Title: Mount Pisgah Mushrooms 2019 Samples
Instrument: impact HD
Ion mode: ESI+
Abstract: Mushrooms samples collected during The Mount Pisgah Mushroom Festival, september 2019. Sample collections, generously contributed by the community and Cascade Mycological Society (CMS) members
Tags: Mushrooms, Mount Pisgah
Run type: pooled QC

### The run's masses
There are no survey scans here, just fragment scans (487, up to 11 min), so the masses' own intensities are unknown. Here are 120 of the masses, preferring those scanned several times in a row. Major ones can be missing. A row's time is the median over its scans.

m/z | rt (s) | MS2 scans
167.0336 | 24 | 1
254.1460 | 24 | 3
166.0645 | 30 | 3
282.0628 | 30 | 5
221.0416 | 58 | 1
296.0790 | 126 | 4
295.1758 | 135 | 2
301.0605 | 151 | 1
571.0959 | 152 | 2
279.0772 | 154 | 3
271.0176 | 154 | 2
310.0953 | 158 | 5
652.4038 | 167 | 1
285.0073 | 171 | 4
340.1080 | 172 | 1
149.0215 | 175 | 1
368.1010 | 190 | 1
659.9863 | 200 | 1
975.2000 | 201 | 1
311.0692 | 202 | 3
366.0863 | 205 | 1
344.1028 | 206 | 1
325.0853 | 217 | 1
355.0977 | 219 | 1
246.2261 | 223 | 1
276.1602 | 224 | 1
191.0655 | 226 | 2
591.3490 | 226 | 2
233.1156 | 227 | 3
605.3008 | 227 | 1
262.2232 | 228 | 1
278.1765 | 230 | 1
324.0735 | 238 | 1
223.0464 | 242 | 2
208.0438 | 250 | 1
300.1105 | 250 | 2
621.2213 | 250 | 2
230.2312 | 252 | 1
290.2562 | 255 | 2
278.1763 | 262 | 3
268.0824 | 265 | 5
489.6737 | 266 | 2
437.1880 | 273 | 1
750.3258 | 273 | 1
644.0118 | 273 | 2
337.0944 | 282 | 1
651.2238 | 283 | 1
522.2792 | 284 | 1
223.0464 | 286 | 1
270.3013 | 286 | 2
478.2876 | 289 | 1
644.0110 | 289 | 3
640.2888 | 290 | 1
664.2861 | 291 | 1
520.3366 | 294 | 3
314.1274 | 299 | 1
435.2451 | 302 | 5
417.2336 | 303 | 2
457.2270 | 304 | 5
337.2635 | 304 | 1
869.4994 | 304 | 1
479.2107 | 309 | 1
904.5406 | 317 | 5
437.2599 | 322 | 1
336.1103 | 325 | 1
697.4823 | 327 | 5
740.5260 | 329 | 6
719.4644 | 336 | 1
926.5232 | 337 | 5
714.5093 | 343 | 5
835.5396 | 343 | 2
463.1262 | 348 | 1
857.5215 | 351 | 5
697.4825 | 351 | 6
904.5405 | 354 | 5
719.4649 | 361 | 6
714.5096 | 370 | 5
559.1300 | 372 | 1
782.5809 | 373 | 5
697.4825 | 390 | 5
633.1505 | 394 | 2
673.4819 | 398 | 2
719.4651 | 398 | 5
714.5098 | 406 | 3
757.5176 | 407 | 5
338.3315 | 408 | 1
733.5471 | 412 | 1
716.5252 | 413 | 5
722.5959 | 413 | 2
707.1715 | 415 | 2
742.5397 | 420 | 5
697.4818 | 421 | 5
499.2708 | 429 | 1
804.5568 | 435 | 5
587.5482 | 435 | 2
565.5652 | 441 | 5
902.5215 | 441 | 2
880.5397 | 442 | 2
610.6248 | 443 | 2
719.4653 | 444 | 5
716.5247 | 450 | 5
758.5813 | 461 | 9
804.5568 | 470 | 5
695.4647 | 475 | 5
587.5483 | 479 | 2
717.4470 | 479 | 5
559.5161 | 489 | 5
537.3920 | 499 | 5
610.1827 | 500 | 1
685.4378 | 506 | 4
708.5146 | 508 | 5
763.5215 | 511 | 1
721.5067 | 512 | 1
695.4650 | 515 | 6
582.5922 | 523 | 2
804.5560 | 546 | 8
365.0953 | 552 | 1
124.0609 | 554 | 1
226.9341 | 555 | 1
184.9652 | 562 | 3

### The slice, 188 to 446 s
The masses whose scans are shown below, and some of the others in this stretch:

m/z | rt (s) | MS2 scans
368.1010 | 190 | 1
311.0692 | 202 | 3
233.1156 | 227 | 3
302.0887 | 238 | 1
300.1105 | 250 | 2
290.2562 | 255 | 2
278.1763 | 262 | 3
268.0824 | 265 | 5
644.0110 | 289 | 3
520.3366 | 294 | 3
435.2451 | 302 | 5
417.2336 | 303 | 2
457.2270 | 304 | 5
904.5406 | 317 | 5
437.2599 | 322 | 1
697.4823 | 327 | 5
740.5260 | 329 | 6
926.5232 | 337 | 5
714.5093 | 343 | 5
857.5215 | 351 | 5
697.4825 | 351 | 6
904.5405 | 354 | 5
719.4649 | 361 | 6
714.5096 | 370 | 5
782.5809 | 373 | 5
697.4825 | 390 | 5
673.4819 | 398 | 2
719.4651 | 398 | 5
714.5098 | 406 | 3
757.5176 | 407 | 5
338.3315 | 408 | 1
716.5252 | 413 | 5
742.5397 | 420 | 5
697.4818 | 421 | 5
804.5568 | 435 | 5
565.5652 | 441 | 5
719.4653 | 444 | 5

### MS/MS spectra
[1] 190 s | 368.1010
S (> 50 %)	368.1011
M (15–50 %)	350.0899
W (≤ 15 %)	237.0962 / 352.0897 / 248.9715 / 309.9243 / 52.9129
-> Losses from the precursor: H2O to 350.0899. Candidate ion formulas, none certain: C13H22NO9S+, score 0.16.

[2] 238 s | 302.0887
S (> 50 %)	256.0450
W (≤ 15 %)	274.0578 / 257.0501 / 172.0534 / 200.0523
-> Losses from the precursor: C2H4 to 274.0578, C2H6O to 256.0450. Candidate ion formulas, none certain: C13H20NO3S2+, score 0.20.

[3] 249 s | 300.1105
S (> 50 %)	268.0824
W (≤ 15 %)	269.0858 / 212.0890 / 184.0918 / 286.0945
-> Unknown.

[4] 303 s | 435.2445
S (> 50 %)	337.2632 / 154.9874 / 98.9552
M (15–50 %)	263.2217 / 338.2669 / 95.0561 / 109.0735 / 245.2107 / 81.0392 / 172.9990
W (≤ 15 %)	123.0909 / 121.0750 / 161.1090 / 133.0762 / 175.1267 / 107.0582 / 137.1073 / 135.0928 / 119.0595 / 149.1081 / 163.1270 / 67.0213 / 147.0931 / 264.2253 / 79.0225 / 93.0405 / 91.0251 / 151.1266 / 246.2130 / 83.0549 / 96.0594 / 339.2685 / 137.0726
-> By mass alone: 137.1073 C8H13N2+, 133.0762 C8H9N2+, 123.0909 C7H11N2+.

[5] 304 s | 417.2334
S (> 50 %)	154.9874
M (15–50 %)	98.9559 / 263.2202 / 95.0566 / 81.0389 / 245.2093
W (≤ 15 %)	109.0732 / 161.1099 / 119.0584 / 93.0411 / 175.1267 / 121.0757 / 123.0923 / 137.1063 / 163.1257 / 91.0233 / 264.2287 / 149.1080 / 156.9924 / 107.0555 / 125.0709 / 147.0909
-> By mass alone: 123.0923 C7H11N2+, 121.0757 C7H9N2+.

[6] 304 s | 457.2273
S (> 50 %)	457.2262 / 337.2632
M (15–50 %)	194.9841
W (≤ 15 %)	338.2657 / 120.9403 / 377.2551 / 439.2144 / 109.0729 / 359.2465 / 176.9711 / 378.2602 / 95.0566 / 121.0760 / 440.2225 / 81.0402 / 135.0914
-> Losses from the precursor: H2O to 439.2144. By mass alone: 121.0760 C7H9N2+.

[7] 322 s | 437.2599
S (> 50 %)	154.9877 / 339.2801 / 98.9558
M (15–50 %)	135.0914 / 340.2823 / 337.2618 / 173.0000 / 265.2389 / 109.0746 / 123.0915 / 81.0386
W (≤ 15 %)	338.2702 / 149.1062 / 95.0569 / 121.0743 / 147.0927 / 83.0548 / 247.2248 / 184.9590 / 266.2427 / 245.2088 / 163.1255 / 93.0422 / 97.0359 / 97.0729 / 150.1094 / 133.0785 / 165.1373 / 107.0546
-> By mass alone: 135.0914 C8H11N2+, 123.0915 C7H11N2+.

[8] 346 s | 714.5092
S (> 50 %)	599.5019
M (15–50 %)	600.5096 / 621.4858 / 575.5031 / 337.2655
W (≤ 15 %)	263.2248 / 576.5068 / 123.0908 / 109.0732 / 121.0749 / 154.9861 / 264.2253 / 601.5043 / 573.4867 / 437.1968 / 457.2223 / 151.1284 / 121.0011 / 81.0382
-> Probably PE 34:3, C39H72NO8P, as [M+H]+. This scan alone may not settle the call.
Fragment ions: 263.2248 C17H29NO+• | 573.4867 C37H65O4+ | 575.5031 C37H67O4+ | 600.5096 C35H71NO4P+ | 621.4858 C34H70O7P+ (loss of C5H3NO)

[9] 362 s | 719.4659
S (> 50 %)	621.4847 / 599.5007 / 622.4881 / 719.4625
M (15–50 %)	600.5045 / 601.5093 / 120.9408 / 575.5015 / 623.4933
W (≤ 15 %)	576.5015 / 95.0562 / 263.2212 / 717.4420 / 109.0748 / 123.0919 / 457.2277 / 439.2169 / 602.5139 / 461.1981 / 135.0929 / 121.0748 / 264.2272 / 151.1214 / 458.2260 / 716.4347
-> Tentative composition C39H69NaO8P+.
Fragment ions: 263.2212 C14H31O4+ | 599.5007 C37H68NaO4+ | 621.4847 C39H66NaO4+ (loss of H3PO4) | 719.4625 precursor

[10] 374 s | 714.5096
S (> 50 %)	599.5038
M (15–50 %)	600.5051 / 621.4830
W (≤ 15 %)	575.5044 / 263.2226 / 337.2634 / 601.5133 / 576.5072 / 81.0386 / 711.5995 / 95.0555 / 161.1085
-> Tentative composition C39H73NO8P+.
Fragment ions: 263.2226 C14H31O4+ | 575.5044 C37H67O4+ | 621.4830 C34H70O7P+ (loss of C5H3NO)

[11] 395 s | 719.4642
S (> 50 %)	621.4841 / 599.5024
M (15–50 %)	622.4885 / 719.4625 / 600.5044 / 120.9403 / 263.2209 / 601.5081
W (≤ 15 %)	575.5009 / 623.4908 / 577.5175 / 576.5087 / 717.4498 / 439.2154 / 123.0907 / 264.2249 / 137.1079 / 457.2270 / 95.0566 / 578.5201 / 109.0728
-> Tentatively the lipid PA 36:4 (C39H69O8P, [M+Na]+).
Fragment ions: 263.2209 C14H31O4+ | 577.5175 C37H69O4+ | 599.5024 C37H68NaO4+ | 621.4841 C39H66NaO4+ (loss of H3PO4) | 719.4625 precursor

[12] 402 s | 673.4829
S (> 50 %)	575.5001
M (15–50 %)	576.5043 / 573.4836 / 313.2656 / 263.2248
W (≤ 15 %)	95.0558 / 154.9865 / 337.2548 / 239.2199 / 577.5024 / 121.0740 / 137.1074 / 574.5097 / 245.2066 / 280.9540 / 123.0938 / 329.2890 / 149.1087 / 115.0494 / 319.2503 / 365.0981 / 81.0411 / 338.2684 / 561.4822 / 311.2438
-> Ion formula C37H70O8P+; adduct and structure open.

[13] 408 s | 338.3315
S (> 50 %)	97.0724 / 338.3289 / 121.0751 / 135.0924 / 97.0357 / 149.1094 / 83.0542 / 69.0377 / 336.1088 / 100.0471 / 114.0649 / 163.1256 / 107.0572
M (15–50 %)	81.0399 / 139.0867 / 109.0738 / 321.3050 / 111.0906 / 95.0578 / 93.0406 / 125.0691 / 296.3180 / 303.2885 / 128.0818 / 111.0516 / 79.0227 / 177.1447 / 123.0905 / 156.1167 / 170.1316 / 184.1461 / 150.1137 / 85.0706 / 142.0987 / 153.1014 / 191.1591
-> Losses from the precursor: NH3 to 321.3050. By mass alone: 128.0818 C5H10N3O+.

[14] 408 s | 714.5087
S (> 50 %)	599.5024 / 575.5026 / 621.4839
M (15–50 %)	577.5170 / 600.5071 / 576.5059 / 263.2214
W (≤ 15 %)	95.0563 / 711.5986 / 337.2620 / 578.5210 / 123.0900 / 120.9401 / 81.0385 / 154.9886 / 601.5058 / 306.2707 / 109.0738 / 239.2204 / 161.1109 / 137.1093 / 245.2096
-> Probably PE 34:3, C39H72NO8P, as [M+H]+. This scan alone may not settle the call.
Fragment ions: 154.9886 C6H4O3P+ | 263.2214 C14H31O4+ | 575.5026 C37H67O4+ | 577.5170 C37H69O4+ | 621.4839 C34H70O7P+ (loss of C5H3NO)

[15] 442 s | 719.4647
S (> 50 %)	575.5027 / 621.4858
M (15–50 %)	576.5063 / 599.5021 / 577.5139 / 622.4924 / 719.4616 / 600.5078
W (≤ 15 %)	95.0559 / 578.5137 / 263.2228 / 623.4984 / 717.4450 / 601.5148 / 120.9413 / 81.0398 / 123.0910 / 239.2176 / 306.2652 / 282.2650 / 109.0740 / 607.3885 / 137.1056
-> Ion C39H69NaO8P+, likely [M+Na]+ of C39H69O8P; structure open. Likely class: Glycerophospholipids. This scan alone may not settle the call.
Fragment ions: 263.2228 C14H31O4+ | 599.5021 C37H68NaO4+ | 621.4858 C39H66NaO4+ (loss of H3PO4) | 622.4924 C39H67NaO4+• | 719.4616 precursor

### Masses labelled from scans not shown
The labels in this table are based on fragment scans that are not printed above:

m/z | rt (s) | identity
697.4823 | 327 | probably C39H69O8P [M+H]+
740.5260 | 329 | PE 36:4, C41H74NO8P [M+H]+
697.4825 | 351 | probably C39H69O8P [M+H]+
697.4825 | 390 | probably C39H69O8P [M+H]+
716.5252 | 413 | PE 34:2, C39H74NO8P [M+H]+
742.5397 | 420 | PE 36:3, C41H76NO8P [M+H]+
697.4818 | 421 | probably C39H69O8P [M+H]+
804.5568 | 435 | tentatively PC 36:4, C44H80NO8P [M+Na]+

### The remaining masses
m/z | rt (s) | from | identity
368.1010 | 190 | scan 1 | unknown
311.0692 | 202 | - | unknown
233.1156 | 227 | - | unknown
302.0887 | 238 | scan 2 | unknown
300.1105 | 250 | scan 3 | unknown
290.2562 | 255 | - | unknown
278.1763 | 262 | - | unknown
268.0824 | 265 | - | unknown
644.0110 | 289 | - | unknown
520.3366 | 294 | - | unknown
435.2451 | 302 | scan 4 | unknown
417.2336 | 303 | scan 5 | unknown
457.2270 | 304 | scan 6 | unknown
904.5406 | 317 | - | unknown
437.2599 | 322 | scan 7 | unknown
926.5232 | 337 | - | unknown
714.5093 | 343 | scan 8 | likely PE 34:3, C39H72NO8P [M+H]+
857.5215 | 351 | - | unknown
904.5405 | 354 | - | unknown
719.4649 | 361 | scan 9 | tentatively C39H69NaO8P+
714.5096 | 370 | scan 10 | tentatively C39H73NO8P+
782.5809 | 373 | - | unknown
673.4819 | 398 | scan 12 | probably C37H70O8P+
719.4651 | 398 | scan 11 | tentatively PA 36:4, C39H69O8P [M+Na]+
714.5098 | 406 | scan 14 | likely PE 34:3, C39H72NO8P [M+H]+
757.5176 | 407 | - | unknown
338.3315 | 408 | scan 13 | unknown
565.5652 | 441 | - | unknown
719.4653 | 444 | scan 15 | probably C39H69O8P [M+Na]+